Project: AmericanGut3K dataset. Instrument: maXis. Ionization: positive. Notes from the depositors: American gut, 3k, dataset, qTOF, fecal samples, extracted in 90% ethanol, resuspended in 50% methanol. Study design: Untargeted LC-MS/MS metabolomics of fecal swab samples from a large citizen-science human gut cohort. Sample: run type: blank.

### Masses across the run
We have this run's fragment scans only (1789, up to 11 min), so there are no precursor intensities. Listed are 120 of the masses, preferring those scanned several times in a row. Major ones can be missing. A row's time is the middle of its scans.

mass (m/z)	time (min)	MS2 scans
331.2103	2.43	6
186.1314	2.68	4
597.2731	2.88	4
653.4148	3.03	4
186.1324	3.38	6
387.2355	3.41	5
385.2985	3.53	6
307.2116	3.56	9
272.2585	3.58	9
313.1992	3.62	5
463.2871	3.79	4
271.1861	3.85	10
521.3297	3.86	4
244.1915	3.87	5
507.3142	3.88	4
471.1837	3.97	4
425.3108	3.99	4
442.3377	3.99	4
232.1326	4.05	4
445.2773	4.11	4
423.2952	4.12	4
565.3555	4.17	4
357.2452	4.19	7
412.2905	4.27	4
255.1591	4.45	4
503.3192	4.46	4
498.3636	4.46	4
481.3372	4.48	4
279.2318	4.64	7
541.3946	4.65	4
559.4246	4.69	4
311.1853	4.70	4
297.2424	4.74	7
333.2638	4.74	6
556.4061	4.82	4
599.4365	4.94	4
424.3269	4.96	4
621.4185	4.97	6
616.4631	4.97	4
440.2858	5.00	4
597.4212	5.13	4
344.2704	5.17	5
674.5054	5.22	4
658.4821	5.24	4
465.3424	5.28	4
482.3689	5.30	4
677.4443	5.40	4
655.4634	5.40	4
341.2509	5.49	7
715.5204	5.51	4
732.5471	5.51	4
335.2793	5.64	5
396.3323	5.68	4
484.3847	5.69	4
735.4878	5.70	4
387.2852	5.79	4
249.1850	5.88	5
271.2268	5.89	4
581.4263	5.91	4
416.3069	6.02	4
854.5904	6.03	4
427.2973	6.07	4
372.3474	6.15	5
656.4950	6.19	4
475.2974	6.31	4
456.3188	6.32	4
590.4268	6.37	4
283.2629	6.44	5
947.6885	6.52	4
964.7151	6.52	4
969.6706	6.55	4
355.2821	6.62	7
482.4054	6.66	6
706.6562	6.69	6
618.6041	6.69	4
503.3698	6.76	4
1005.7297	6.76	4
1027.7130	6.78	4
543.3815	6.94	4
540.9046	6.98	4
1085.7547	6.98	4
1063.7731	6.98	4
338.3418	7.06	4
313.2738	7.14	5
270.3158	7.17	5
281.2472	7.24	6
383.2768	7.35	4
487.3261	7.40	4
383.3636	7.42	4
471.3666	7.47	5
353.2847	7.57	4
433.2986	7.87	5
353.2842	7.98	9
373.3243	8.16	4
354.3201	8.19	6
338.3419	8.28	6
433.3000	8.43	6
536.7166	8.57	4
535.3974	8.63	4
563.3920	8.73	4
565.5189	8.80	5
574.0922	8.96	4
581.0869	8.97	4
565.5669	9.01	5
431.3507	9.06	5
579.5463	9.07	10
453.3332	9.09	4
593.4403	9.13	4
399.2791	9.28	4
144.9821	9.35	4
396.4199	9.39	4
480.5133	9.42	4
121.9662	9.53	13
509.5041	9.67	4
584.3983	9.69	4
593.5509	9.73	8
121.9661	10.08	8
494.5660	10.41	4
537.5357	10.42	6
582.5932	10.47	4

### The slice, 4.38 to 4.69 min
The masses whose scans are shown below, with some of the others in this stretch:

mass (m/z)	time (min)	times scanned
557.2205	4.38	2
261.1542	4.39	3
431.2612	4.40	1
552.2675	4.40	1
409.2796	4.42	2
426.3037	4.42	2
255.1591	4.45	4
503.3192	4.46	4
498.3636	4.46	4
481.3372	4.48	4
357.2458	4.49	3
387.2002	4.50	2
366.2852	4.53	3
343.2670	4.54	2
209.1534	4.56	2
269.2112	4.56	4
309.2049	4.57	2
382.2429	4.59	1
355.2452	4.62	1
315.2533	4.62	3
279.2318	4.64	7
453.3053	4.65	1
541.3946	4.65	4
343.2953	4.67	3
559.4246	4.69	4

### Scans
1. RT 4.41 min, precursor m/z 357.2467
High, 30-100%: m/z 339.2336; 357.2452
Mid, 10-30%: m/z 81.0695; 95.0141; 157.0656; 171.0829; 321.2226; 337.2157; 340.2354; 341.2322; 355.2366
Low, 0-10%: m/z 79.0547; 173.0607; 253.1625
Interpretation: Best ion formula, uncertain: C20H37O3S+. A better scan would help confirm this. (p = 0.58).
Fragment ions: 357.2452: precursor; 339.2336: C20H35O2S+ loss of H2O; 321.2226: C20H33OS+ loss of 2 H2O; 253.1625: C15H25OS+ loss of C5H12O2; 171.0829: C9H15OS+ loss of C11H22O2; 81.0695: C6H9+; 79.0547: C6H7+

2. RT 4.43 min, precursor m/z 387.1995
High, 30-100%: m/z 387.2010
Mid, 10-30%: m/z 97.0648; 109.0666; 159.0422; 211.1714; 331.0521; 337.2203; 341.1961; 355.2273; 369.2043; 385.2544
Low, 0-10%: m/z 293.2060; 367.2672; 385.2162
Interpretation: By mass alone: 97.0648 C6H9O+.

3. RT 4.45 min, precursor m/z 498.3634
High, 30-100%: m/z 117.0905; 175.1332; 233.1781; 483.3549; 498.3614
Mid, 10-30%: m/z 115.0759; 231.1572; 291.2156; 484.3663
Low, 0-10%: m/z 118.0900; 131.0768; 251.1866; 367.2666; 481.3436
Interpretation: Best ion formula, uncertain: C24H52NO9+. This ion alone may not settle the call. (p = 0.88).
Fragment ions: 498.3614: precursor; 367.2666: C18H39O7+ loss of C6H13NO2; 291.2156: C15H31O5+; 233.1781: C15H23NO+•; 231.1572: C12H23O4+; 175.1332: C9H19O3+; 117.0905: C6H13O2+; 115.0759: C6H11O2+

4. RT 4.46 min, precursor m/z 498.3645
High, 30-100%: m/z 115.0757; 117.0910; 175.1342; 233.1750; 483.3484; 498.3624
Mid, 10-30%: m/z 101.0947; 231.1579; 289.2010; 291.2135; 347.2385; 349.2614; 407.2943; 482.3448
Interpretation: Best ion formula, uncertain: C24H52NO9+. This ion alone may not settle the call. (p = 0.82).
Fragment ions: 498.3624: precursor; 349.2614: C21H35NO3+•; 233.1750: C12H25O4+; 231.1579: C12H23O4+; 175.1342: C12H17N+•; 117.0910: C6H13O2+; 115.0757: C6H11O2+

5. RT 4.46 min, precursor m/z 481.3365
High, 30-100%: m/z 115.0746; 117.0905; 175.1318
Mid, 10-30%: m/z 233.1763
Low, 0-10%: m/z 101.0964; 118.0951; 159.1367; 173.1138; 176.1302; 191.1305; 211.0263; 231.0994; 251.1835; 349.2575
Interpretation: Ion formula C24H49O9+; adduct and structure open. (p = 0.93).
Fragment ions: 349.2575: C18H37O6+ loss of C6H12O3; 251.1835: C12H27O5+; 175.1318: C9H19O3+; 159.1367: C9H19O2+; 117.0905: C6H13O2+; 115.0746: C6H11O2+; 101.0964: C6H13O+

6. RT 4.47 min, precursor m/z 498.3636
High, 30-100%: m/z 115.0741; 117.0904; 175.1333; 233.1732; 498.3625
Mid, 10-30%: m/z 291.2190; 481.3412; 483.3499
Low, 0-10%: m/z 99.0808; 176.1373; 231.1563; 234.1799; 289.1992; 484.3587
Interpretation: Best ion formula, uncertain: C24H52NO9+. This ion alone may not settle the call. (p = 0.89).
Fragment ions: 498.3625: precursor; 233.1732: C12H25O4+; 175.1333: C9H19O3+; 117.0904: C6H13O2+; 115.0741: C6H11O2+; 99.0808: C6H11O+

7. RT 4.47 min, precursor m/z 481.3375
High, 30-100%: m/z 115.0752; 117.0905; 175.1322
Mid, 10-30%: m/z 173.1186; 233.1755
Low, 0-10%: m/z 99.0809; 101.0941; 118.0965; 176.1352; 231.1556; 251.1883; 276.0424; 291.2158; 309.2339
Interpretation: Ion formula C24H49O9+; adduct and structure open. (p = 0.93).
Fragment ions: 291.2158: C15H31O5+ loss of C9H18O4; 233.1755: C12H25O4+; 175.1322: C9H19O3+; 117.0905: C6H13O2+; 115.0752: C6H11O2+; 99.0809: C6H11O+

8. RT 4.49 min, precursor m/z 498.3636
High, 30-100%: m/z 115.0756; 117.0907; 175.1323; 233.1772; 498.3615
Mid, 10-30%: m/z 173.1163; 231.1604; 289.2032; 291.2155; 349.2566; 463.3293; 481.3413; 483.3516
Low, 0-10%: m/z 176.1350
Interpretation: Best ion formula, uncertain: C24H52NO9+. This ion alone may not settle the call. (p = 0.85).
Fragment ions: 498.3615: precursor; 349.2566: C18H37O6+ loss of C6H15NO3; 291.2155: C15H31O5+; 233.1772: C15H23NO+•; 231.1604: C15H21NO+•; 175.1323: C9H19O3+; 173.1163: C9H17O3+; 117.0907: C6H13O2+; 115.0756: C6H11O2+

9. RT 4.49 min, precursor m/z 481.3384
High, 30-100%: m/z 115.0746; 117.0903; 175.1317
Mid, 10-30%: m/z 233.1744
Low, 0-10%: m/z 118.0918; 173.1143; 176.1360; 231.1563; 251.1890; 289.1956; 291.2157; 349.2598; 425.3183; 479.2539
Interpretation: Ion formula C24H49O9+; adduct and structure open. A better scan would help confirm this. (p = 0.90).
Fragment ions: 349.2598: C18H37O6+ loss of C6H12O3; 291.2157: C15H31O5+ loss of C9H18O4; 233.1744: C12H25O4+; 175.1317: C9H19O3+; 117.0903: C6H13O2+; 115.0746: C6H11O2+

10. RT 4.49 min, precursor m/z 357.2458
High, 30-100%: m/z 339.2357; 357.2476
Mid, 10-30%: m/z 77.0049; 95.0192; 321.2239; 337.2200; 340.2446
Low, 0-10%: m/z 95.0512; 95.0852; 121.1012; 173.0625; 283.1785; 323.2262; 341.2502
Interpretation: Best ion formula, uncertain: C20H37O3S+. (p = 0.60).
Fragment ions: 357.2476: precursor; 339.2357: C20H35O2S+ loss of H2O; 321.2239: C20H33OS+ loss of 2 H2O; 173.0625: C8H13O2S+ loss of C12H24O; 121.1012: C9H13+; 95.0852: C7H11+; 77.0049: C2H5OS+

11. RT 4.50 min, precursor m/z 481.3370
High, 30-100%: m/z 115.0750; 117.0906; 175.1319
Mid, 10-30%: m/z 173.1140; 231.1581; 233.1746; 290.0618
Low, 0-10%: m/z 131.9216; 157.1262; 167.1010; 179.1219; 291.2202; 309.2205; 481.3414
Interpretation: Ion formula C24H49O9+; adduct and structure open. A better scan would help confirm this. (p = 0.91).
Fragment ions: 481.3414: precursor; 233.1746: C12H25O4+; 231.1581: C12H23O4+; 175.1319: C9H19O3+; 117.0906: C6H13O2+; 115.0750: C6H11O2+

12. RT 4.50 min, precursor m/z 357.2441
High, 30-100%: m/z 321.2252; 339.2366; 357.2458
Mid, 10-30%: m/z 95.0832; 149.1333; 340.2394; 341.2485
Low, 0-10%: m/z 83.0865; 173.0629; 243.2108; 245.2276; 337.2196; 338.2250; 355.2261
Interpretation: Best ion formula, uncertain: C20H37O3S+. A better scan would help confirm this. (p = 0.56).
Fragment ions: 357.2458: precursor; 339.2366: C20H35O2S+ loss of H2O; 321.2252: C20H33OS+ loss of 2 H2O; 245.2276: C15H33S+ loss of C5H4O3; 243.2108: C18H27+; 173.0629: C8H13O2S+ loss of C12H24O

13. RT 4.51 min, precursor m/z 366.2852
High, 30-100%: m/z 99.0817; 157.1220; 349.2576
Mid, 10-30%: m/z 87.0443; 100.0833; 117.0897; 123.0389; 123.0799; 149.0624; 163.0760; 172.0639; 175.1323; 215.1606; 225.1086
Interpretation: Best ion formula, uncertain: C18H40NO6+. (p = 0.66).
Fragment ions: 349.2576: C18H37O6+ loss of NH3; 175.1323: C9H19O3+ loss of C9H21NO3; 163.0760: C10H11O2+; 157.1220: C9H17O2+; 123.0799: C8H11O+; 87.0443: C4H7O2+

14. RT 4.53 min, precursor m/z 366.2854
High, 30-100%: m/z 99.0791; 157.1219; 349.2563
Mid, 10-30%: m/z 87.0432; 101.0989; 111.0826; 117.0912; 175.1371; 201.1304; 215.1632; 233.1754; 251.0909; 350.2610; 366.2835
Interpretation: Best ion formula, uncertain: C18H40NO6+.

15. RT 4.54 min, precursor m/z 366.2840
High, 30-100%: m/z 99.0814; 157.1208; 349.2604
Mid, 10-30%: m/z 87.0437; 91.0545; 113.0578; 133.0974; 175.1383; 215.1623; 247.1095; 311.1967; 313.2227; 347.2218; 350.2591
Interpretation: By mass alone: 91.0545 C7H7+, 87.0437 C4H7O2+.

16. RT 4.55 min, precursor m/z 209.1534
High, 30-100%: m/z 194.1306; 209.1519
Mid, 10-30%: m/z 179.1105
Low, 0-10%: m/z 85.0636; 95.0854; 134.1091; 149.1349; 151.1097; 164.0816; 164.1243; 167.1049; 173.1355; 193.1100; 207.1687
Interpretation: Best ion formula, uncertain: C13H21O2+.

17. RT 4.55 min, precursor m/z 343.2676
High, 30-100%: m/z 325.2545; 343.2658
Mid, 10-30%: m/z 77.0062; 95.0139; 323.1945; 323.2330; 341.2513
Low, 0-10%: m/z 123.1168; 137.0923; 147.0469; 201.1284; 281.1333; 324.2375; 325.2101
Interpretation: By mass alone: 123.1168 C9H15+. Candidate ion formulas, none certain: C20H39O2S+, score 0.15.

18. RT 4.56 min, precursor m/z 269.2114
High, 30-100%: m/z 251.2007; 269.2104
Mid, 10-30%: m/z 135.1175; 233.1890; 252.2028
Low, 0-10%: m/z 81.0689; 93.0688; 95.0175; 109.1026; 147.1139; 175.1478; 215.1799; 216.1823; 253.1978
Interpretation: Likely formula C16H28O3 ([M+H]+, ion C16H29O3+). (p = 0.74).
Fragment ions: 269.2104: precursor; 251.2007: C16H27O2+ loss of H2O; 233.1890: C16H25O+ loss of 2 H2O; 215.1799: C16H23+ loss of 3 H2O; 175.1478: C13H19+; 135.1175: C10H15+ loss of C6H14O3; 93.0688: C7H9+ loss of C9H20O3; 81.0689: C6H9+ loss of C10H20O3

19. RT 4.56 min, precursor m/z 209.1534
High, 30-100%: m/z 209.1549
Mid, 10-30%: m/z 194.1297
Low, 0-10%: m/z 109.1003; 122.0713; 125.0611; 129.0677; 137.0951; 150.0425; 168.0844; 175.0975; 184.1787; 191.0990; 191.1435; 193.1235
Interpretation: Losses from the precursor: H2O to 191.1435. Candidate ion formulas, none certain: C13H21O2+, score 0.82. Assuming C13H21O2+: peaks explained: 191.1435 C13H19O+, 137.0951 C9H13O+, 109.1003 C8H13+.

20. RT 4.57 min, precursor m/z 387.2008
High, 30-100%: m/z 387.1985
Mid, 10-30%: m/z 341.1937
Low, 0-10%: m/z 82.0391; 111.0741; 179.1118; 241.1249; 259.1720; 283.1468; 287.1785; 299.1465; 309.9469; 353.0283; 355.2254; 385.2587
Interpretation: Losses from the precursor: CH2O2 to 341.1937. By mass alone: 82.0391 C3H4N3+.

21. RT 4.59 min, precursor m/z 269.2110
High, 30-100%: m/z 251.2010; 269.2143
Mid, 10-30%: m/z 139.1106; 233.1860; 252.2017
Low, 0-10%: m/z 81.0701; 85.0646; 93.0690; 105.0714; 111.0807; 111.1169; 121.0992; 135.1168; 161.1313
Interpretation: Ion formula C16H29O3+; adduct and structure open. (p = 0.98).
Fragment ions: 251.2010: C16H27O2+ loss of H2O; 139.1106: C9H15O+ loss of C7H14O2; 135.1168: C10H15+ loss of C6H14O3; 111.1169: C8H15+ loss of C8H14O3; 111.0807: C7H11O+ loss of C9H18O2; 93.0690: C7H9+ loss of C9H20O3; 85.0646: C5H9O+ loss of C11H20O2; 81.0701: C6H9+ loss of C10H20O3

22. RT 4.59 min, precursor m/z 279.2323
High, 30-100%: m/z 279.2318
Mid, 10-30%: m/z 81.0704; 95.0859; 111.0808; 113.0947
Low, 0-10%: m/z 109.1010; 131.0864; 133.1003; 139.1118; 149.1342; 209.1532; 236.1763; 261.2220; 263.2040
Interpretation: Likely formula C18H30O2 ([M+H]+, ion C18H31O2+).

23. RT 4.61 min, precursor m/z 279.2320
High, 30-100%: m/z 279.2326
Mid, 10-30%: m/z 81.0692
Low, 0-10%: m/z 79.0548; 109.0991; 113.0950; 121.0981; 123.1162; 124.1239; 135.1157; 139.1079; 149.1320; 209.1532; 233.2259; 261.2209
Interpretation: Ion formula C18H31O2+; adduct and structure open. (p = 0.99).
Fragment ions: 279.2326: precursor; 261.2209: C18H29O+ loss of H2O; 233.2259: C17H29+ loss of CH2O2; 209.1532: C13H21O2+ loss of C5H10; 149.1320: C11H17+ loss of C7H14O2; 135.1157: C10H15+ loss of C8H16O2; 123.1162: C9H15+ loss of C9H16O2; 113.0950: C7H13O+ loss of C11H18O; 81.0692: C6H9+ loss of C12H22O2; 79.0548: C6H7+

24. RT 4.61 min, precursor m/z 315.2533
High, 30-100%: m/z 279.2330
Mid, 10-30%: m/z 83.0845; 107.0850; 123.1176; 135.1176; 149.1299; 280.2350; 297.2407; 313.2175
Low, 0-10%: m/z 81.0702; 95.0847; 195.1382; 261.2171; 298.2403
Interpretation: Ion formula C18H35O4+; adduct and structure open. (p = 0.99).
Fragment ions: 297.2407: C18H33O3+ loss of H2O; 279.2330: C18H31O2+ loss of 2 H2O; 135.1176: C10H15+; 123.1176: C9H15+ loss of C9H20O4; 107.0850: C8H11+; 95.0847: C7H11+; 83.0845: C6H11+; 81.0702: C6H9+

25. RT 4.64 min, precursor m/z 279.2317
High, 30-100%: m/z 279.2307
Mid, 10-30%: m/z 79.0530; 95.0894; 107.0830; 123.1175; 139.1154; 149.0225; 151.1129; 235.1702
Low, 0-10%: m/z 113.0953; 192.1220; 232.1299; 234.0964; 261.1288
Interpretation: Ion formula C18H31O2+; adduct and structure open.

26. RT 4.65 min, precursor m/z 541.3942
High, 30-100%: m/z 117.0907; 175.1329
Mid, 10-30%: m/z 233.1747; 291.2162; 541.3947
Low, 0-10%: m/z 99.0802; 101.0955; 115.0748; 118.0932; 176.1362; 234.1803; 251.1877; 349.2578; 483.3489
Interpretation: Ion formula C27H57O10+; adduct and structure open. (p = 1.00). Likely class: Organooxygen compounds.
Fragment ions: 541.3947: precursor; 291.2162: C15H31O5+; 233.1747: C12H25O4+; 175.1329: C9H19O3+; 117.0907: C6H13O2+; 115.0748: C6H11O2+; 101.0955: C6H13O+

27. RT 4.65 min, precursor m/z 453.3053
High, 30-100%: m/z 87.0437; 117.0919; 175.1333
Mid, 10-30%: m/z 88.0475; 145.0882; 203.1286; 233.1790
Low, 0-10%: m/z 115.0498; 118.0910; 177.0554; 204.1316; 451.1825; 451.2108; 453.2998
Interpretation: Best ion formula, uncertain: C22H45O9+. (p = 0.63).
Fragment ions: 453.2998: precursor; 203.1286: C10H19O4+; 177.0554: C10H9O3+; 175.1333: C9H19O3+; 87.0437: C4H7O2+

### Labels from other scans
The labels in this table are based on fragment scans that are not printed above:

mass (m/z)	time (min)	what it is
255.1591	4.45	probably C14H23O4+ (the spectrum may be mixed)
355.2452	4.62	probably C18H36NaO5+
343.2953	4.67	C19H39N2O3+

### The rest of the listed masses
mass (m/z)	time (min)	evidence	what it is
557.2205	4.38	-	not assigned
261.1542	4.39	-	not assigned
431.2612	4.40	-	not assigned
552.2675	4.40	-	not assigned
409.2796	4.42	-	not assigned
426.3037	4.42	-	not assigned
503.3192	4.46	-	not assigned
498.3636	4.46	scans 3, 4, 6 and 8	tentatively C24H52NO9+
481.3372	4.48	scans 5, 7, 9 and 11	C24H49O9+
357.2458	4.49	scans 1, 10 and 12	tentatively C20H37O3S+
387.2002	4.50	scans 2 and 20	not assigned
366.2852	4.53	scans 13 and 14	tentatively C18H40NO6+
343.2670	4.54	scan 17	not assigned
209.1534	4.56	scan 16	tentatively C13H21O2+
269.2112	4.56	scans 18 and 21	probably C16H28O3 [M+H]+
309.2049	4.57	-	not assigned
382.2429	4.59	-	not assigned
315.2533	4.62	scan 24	C18H35O4+
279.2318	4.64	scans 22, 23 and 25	probably C18H30O2 [M+H]+
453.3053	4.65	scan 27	tentatively C22H45O9+
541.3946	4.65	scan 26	C27H57O10+
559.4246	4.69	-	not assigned